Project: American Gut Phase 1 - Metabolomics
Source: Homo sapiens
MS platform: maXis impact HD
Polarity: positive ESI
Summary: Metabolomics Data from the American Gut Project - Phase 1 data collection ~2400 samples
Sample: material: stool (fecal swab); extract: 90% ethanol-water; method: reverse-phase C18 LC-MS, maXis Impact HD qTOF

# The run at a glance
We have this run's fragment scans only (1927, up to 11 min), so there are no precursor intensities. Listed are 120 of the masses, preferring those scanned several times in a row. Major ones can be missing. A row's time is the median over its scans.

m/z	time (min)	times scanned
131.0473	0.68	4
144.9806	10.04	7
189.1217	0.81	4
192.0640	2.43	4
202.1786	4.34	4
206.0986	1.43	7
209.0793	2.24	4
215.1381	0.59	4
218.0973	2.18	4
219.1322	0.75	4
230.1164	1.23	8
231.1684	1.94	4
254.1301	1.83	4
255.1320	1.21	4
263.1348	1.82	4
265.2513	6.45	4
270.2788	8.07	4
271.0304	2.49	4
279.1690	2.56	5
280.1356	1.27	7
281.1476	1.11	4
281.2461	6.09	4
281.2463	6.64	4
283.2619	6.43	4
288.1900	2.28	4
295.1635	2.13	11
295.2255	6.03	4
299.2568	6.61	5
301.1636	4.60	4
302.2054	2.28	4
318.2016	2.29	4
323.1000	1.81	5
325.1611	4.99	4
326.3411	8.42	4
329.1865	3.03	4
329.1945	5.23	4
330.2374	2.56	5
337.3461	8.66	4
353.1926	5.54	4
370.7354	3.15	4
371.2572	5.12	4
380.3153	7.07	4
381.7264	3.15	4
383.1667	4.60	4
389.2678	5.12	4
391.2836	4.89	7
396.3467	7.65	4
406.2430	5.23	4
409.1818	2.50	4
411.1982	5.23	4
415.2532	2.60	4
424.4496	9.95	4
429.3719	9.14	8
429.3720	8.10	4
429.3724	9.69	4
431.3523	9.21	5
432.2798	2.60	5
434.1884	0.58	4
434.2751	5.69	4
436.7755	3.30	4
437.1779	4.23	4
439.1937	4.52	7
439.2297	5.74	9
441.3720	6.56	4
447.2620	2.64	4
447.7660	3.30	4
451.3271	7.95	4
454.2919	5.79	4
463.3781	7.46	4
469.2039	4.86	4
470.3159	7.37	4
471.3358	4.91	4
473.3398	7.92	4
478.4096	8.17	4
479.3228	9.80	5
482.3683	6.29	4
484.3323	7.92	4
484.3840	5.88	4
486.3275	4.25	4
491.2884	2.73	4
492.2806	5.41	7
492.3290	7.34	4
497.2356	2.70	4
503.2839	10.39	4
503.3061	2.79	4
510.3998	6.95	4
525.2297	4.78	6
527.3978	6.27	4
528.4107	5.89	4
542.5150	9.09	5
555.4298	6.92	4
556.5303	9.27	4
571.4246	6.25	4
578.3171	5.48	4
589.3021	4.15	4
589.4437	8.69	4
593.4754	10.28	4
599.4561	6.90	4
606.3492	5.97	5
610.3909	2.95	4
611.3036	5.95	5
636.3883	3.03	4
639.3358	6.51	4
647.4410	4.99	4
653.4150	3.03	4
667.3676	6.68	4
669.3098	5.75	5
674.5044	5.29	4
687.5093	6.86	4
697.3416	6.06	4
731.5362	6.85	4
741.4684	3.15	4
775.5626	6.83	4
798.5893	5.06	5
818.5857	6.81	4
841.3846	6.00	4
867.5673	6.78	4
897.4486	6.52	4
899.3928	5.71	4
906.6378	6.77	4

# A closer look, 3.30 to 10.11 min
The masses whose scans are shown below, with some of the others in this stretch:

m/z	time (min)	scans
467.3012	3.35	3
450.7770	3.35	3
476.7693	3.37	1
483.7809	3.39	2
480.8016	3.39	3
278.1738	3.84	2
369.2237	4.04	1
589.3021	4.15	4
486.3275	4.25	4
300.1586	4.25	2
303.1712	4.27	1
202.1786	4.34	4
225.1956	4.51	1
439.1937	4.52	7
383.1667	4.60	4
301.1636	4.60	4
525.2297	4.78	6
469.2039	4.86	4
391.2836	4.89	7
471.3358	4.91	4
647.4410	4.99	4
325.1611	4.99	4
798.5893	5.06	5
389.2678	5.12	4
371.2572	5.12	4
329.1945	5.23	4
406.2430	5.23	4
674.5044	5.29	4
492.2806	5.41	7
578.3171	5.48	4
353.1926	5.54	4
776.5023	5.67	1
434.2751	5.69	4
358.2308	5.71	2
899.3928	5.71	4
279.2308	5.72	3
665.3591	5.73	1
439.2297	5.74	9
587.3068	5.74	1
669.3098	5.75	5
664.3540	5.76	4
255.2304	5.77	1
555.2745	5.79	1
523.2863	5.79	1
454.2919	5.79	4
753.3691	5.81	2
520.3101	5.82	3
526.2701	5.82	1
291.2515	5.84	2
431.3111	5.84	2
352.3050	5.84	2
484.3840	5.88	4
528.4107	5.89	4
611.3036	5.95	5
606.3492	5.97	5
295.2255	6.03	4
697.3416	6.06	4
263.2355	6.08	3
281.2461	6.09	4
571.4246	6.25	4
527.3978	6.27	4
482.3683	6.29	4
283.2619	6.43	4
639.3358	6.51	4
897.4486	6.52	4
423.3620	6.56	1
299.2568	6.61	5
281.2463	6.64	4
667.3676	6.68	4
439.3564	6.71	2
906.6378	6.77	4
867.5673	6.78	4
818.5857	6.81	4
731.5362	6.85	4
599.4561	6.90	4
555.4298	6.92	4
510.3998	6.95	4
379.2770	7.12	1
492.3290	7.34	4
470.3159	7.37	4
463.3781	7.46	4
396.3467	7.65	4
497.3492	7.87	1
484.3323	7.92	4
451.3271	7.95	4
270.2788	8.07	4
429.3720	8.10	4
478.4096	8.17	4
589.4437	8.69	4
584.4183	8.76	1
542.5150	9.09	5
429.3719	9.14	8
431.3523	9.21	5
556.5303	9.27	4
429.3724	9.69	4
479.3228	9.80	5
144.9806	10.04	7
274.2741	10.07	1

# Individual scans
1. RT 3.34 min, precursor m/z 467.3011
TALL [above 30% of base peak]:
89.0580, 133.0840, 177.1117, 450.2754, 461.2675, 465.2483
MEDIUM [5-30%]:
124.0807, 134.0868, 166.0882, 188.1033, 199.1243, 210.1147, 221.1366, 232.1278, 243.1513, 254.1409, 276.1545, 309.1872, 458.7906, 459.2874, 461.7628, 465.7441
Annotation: Best ion formula, uncertain: C26H43O7+. A better scan would help confirm this. Much of the strong signal is not assigned to this ion.

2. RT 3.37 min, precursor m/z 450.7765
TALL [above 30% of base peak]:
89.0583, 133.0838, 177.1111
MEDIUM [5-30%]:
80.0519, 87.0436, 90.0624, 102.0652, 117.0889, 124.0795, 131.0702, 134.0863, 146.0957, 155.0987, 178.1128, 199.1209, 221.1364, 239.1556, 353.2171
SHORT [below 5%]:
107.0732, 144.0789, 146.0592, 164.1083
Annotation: Low-mass fragments fit 146.0957 C10H12N+, 89.0583 C4H9O2+, 87.0436 C4H7O2+. Often a marker: 89.0583 (polyethylene glycol unit); isomers are possible. Formula: undetermined. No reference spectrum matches.

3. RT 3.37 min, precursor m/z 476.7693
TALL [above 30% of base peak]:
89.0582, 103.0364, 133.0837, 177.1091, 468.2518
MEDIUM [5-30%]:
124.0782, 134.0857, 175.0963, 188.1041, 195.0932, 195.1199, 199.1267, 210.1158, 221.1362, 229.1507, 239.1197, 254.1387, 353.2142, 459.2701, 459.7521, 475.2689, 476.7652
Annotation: Low-mass fragments fit 89.0582 C4H9O2+. Often a marker: 89.0582 (polyethylene glycol unit); isomers are possible. Formula: undetermined. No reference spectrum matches.

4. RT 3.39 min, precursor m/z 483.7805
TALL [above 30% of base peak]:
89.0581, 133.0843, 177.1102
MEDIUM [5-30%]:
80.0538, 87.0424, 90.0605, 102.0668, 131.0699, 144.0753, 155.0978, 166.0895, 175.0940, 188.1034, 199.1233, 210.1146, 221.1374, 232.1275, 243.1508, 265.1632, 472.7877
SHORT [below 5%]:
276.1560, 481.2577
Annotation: Low-mass fragments fit 144.0753 C5H10N3O2+, 131.0699 C6H11O3+, 89.0581 C4H9O2+, 87.0424 C4H7O2+. Often a marker: 89.0581 (polyethylene glycol unit); isomers are possible. Formula: undetermined. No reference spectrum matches.

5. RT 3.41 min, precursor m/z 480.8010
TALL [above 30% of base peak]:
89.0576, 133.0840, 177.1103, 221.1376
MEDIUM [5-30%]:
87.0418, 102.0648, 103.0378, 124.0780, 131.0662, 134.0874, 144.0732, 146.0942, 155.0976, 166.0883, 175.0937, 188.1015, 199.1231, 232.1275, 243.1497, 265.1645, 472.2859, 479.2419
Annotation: Low-mass fragments fit 103.0378 C4H7O3+, 102.0648 C3H8N3O+. Formula: undetermined. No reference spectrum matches.

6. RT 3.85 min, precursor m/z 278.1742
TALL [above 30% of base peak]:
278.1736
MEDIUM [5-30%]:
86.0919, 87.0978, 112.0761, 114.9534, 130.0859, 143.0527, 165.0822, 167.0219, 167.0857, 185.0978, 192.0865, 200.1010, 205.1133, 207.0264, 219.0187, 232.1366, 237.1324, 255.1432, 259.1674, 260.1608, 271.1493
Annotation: The ion is C16H24NO3+. A better scan would help confirm this.

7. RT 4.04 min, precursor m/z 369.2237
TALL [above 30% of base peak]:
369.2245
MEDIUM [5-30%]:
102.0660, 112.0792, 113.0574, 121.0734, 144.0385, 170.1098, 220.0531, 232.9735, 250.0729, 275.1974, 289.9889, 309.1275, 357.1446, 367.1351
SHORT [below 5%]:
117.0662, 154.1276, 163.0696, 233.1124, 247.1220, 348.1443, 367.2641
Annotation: Formula: undetermined. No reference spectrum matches.

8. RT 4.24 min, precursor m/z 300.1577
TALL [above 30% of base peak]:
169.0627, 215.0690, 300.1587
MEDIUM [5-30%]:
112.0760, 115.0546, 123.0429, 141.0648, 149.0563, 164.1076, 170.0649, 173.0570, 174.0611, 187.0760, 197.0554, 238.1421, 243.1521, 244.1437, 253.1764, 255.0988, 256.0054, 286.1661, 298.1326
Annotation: Best ion formula, uncertain: C18H22NO3+. A better scan would help confirm this.

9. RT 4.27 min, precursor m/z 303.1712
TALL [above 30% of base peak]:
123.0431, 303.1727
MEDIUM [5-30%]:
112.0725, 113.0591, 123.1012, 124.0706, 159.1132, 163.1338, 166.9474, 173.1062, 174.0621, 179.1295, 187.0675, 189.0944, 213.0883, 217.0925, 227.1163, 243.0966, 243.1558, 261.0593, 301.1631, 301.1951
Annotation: Low-mass fragments fit 113.0591 C6H9O2+. Formula: undetermined. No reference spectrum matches.

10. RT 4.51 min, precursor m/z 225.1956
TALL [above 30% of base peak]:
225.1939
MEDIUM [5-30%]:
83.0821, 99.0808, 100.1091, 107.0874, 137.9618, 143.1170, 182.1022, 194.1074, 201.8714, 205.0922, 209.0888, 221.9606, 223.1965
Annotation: Best ion formula, uncertain: C13H25N2O+.

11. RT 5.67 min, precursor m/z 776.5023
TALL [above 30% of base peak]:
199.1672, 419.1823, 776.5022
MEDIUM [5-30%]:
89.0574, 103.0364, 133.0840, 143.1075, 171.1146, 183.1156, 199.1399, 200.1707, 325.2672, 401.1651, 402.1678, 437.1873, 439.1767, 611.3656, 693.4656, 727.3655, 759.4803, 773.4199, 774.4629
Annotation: Low-mass fragments fit 171.1146 C13H15+. Formula: undetermined. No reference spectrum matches.

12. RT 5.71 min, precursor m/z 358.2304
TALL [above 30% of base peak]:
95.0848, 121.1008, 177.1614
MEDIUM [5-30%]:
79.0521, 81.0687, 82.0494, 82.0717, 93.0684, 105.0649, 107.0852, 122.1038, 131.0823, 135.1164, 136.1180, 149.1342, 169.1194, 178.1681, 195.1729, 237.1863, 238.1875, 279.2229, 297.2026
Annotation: Low-mass fragments fit 135.1164 C10H15+, 121.1008 C9H13+, 107.0852 C8H11+, 105.0649 C3H9N2O2+, 95.0848 C7H11+, 93.0684 C7H9+, 81.0687 C6H9+. Formula: undetermined. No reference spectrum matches.

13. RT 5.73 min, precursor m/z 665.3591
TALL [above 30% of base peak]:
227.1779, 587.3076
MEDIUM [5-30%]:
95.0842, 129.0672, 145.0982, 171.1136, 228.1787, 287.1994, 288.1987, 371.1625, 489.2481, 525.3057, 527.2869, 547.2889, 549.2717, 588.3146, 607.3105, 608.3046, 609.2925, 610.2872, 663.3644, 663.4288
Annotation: Best ion formula, uncertain: C31H54NO14+. What was isolated is the M+1 isotope of that ion.

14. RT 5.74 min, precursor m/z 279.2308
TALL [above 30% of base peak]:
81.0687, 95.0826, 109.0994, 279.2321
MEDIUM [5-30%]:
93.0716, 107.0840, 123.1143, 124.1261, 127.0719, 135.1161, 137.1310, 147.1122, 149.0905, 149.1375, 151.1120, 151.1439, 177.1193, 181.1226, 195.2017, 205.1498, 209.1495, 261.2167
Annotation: Losses from the precursor: H2O to 261.2167. Low-mass fragments fit 137.1310 C10H17+, 135.1161 C10H15+, 109.0994 C8H13+, 107.0840 C8H11+, 81.0687 C6H9+. Formula: undetermined. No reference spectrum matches.

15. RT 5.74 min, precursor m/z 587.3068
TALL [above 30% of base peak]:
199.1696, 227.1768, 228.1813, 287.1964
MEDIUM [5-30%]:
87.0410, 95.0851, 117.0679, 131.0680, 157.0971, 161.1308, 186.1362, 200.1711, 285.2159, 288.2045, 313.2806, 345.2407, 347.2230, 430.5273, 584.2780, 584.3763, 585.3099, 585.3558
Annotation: Best ion formula, uncertain: C29H47O12+. A better scan would help confirm this.

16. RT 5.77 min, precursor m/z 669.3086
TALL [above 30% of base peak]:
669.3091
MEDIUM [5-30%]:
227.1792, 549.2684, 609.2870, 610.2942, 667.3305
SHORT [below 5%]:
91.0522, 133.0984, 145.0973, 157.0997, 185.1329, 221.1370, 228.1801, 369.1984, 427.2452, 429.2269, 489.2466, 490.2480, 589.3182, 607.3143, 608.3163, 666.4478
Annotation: Low-mass fragments fit 157.0997 C12H13+. Formula: undetermined. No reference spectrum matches.

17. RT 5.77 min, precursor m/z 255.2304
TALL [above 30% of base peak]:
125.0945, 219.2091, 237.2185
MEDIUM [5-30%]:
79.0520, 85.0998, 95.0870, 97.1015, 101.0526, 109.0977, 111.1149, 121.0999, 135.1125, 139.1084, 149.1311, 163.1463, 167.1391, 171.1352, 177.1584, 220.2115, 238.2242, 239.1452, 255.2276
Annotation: The ion is C16H31O2+. A better scan would help confirm this.
Peaks:
255.2276 precursor
237.2185 C16H29O+ loss of H2O
219.2091 C16H27+ loss of 2 H2O
125.0945 C8H13O+ loss of C8H18O
121.0999 C9H13+
111.1149 C8H15+ loss of C8H16O2
85.0998 C6H13+ loss of C10H18O2

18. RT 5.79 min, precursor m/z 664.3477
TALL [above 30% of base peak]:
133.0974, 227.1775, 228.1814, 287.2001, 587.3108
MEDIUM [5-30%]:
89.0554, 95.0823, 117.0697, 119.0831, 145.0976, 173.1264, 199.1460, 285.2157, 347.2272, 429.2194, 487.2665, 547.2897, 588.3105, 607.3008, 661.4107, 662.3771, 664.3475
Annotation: Low-mass fragments fit 117.0697 C9H9+. Formula: undetermined. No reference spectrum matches.

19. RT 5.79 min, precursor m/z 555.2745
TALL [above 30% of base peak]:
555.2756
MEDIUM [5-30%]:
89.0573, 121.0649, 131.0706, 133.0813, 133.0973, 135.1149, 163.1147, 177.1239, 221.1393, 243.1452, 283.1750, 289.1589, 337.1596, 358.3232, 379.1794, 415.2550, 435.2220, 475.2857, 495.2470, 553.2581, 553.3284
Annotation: Losses from the precursor: C2H4O2 to 495.2470. Low-mass fragments fit 135.1149 C10H15+. Formula: undetermined. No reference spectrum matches.

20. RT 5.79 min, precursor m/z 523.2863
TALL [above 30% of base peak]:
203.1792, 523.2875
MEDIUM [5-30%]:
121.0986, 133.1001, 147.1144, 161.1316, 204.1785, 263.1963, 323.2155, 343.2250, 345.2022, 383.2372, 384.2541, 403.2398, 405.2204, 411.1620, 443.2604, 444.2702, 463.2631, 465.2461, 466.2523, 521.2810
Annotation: Losses from the precursor: C2H4O2 to 463.2631. Low-mass fragments fit 161.1316 C12H17+, 133.1001 C10H13+. Formula: undetermined. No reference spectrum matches.

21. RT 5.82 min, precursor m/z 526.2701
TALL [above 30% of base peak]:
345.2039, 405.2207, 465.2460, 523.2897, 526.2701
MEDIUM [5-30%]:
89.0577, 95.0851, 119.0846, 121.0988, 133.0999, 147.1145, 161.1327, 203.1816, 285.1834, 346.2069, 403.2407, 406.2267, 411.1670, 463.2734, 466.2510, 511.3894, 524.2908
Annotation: Low-mass fragments fit 133.0999 C10H13+, 119.0846 C9H11+, 95.0851 C7H11+. Formula: undetermined. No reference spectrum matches.

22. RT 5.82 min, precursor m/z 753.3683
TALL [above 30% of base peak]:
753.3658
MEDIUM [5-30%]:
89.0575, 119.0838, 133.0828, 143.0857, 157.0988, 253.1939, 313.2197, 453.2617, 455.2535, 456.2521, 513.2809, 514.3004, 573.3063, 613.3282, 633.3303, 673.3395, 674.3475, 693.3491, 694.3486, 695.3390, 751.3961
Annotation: Low-mass fragments fit 119.0838 C9H11+. Formula: undetermined. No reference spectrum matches.

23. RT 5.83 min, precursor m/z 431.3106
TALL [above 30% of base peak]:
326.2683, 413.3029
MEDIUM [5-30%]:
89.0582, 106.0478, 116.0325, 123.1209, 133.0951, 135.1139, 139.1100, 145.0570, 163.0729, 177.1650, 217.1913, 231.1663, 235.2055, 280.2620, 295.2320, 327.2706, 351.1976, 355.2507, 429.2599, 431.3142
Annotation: Best ion formula, uncertain: C22H43N2O6+. A better scan would help confirm this.

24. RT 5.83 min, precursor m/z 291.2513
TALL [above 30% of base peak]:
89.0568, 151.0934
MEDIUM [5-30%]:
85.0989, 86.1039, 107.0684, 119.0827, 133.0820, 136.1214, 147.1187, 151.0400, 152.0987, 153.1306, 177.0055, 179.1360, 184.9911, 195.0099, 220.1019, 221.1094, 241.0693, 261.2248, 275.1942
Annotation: The ion is C16H35O4+. A better scan would help confirm this. Much of the strong signal is not assigned to this ion.

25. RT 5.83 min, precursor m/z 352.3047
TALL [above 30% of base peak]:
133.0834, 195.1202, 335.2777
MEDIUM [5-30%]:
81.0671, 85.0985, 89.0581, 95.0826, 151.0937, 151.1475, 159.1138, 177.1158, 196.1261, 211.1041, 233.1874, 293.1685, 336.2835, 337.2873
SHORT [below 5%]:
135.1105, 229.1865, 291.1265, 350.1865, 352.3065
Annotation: Ion C18H42NO5+, likely [M+NH4]+ of C18H38O5; structure open. A better scan would help confirm this.
Peaks:
352.3065 precursor
335.2777 C18H39O5+ loss of NH3
195.1202 C8H19O5+ loss of C10H23N
151.1475 C11H19+
Possible structures for C18H38O5 [M+NH4]+ (probability):
2-[2-[2-(2-decoxyethoxy)ethoxy]ethoxy]ethanol, CCCCCCCCCCOCCOCCOCCOCCO 0.24
2-[2-[2-(2-decan-4-yloxyethoxy)ethoxy]ethoxy]ethanol, CCCCCCC(CCC)OCCOCCOCCOCCO 0.04
other 0.72

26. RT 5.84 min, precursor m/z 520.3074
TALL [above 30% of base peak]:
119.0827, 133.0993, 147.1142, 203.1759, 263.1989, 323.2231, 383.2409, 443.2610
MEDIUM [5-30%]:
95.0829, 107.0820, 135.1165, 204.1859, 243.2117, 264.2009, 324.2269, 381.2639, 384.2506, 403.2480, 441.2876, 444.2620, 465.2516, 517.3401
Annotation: Low-mass fragments fit 135.1165 C10H15+, 133.0993 C10H13+. Formula: undetermined. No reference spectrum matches.

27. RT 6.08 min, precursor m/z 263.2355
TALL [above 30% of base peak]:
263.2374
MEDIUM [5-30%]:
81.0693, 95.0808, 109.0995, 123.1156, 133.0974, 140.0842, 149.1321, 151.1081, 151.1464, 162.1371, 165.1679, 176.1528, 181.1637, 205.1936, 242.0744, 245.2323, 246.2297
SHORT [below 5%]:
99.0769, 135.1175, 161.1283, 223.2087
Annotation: Low-mass fragments fit 151.1464 C11H19+, 149.1321 C11H17+, 123.1156 C9H15+, 109.0995 C8H13+, 81.0693 C6H9+. Formula: undetermined. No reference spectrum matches.

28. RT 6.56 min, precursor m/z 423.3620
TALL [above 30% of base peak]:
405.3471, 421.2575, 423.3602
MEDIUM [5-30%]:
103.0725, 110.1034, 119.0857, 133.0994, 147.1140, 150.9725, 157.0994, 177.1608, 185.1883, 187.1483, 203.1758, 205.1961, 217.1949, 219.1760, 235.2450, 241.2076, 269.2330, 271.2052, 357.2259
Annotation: Best ion formula, uncertain: C30H47O+.

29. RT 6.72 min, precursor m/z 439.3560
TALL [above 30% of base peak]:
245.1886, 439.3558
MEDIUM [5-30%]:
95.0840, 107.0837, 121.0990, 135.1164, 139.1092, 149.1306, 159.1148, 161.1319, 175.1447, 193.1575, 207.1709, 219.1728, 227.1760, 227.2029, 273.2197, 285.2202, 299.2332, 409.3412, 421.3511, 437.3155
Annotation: Best ion formula, uncertain: C30H47O2+.
Peaks:
439.3558 precursor
409.3412 C29H45O+ loss of CH2O
299.2332 C21H31O+ loss of C9H16O
285.2202 C20H29O+ loss of C10H18O
273.2197 C19H29O+ loss of C11H18O
245.1886 C17H25O+ loss of C13H22O
227.1760 C17H23+
219.1728 C15H23O+
193.1575 C13H21O+
161.1319 C12H17+
159.1148 C12H15+
149.1306 C11H17+
135.1164 C10H15+
107.0837 C8H11+
95.0840 C7H11+

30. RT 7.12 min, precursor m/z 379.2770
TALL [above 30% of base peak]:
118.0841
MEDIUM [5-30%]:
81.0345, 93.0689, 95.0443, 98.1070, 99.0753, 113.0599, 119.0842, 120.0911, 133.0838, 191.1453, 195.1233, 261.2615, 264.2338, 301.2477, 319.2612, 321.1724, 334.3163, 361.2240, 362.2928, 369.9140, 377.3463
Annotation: Low-mass fragments fit 119.0842 C9H11+, 93.0689 C7H9+. Formula: undetermined. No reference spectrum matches.

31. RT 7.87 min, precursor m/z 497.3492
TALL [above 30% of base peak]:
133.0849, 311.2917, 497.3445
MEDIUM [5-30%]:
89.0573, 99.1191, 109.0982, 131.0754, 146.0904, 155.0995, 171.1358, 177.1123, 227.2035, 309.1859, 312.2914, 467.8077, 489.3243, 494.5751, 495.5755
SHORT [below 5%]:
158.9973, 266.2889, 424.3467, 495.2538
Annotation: Best ion formula, uncertain: C28H49O7+. A better scan would help confirm this.
Peaks:
497.3445 precursor
311.2917 C20H39O2+ loss of C8H10O5
171.1358 C10H19O2+

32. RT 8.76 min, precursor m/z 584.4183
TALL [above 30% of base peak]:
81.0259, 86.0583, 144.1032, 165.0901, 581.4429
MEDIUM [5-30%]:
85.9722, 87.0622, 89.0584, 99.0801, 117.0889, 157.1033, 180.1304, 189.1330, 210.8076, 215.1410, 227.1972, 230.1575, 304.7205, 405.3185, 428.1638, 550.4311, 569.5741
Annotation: Low-mass fragments fit 99.0801 C6H11O+, 89.0584 C4H9O2+, 86.0583 C4H8NO+. Formula: undetermined. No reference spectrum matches.

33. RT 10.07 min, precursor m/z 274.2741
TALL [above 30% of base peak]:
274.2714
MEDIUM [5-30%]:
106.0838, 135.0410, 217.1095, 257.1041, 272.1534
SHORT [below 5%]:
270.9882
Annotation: Best ion formula, uncertain: C16H36NO2+.

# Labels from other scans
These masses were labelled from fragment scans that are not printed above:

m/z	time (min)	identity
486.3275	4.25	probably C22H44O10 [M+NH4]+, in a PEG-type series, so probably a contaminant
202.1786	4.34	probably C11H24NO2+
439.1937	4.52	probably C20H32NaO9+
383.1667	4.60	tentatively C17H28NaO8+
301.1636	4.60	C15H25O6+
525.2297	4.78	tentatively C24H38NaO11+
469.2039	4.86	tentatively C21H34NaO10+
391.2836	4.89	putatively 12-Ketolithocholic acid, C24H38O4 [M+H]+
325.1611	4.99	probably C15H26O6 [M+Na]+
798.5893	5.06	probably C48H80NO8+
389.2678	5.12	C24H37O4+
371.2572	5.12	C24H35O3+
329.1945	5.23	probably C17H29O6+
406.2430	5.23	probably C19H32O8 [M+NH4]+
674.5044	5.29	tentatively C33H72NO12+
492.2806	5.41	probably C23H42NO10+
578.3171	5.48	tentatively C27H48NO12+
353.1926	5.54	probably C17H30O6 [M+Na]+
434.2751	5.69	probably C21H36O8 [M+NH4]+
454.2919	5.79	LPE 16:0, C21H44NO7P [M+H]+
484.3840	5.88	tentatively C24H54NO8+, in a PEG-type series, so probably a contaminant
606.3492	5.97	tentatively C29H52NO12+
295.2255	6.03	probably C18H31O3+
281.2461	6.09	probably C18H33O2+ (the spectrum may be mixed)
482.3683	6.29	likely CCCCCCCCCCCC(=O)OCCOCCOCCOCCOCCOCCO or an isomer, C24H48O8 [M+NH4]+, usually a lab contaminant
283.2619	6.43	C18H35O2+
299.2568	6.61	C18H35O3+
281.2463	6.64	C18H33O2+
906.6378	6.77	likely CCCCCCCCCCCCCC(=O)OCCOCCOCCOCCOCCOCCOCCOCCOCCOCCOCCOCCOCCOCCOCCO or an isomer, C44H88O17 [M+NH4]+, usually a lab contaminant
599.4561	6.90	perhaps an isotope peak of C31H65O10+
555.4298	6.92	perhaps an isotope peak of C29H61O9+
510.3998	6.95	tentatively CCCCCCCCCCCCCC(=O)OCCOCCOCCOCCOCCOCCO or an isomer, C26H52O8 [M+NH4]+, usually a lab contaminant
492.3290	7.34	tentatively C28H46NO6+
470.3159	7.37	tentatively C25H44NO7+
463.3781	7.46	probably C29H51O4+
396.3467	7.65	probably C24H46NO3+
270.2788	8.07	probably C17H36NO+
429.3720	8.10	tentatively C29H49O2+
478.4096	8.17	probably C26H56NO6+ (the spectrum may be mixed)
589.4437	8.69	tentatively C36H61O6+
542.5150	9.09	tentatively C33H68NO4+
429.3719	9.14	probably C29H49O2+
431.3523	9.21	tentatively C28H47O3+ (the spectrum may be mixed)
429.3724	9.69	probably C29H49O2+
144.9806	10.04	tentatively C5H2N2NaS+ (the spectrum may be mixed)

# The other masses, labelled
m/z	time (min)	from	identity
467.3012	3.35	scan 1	tentatively C26H43O7+ (the spectrum may be mixed), in a PEG-type series, so probably a contaminant
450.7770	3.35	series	probably a PEG-type polymer or detergent, in a series with steps of C2H4O
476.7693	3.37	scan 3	unlabelled
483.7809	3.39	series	probably a PEG-type polymer or detergent, in a series with steps of C2H4O
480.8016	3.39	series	probably a PEG-type polymer or detergent, in a series with steps of C2H4O
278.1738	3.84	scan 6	probably C16H24NO3+
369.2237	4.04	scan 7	unlabelled
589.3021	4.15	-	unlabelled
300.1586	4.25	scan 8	tentatively C18H22NO3+
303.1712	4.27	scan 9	unlabelled
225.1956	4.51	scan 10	tentatively C13H25N2O+
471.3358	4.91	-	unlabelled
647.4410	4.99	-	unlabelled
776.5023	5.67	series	probably a PEG-type polymer or detergent, in a series with steps of C2H4O
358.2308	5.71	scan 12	unlabelled
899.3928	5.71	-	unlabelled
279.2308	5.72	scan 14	unlabelled
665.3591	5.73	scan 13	perhaps an isotope peak of C31H54NO14+
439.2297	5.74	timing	probably [M+Na]+ of the molecule that gives 434.2751 (C21H36O8)
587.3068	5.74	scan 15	tentatively C29H47O12+
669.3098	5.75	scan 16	unlabelled
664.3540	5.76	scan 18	unlabelled
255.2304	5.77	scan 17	probably C16H31O2+
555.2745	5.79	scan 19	unlabelled
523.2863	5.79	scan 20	unlabelled
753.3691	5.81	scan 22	unlabelled
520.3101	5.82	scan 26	unlabelled
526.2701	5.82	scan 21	unlabelled
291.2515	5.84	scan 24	probably C16H35O4+ (the spectrum may be mixed)
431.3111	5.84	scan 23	tentatively C22H43N2O6+
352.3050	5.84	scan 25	probably C18H38O5 [M+NH4]+, in a PEG-type series, so probably a contaminant
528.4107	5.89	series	probably a PEG-type polymer or detergent, in a series with steps of C2H4O
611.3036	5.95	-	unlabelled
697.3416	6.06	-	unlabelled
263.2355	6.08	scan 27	unlabelled
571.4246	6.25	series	probably a PEG-type polymer or detergent, in a series with steps of C2H4O
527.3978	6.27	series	probably a PEG-type polymer or detergent, in a series with steps of C2H4O
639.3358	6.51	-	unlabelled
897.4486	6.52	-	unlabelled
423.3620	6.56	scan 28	tentatively C30H47O+
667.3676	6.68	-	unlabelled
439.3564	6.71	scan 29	tentatively C30H47O2+
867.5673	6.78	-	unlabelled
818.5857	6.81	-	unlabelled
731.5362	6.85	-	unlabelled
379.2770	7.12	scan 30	unlabelled
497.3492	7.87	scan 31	tentatively C28H49O7+
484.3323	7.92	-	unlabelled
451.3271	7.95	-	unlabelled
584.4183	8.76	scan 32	unlabelled
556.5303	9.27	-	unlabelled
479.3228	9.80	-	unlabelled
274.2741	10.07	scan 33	tentatively C16H36NO2+

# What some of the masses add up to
- At 5.69 min, 2 masses probably come from one molecule, C21H36O8: 434.2751 [M+NH4]+ and 439.2297 [M+Na]+.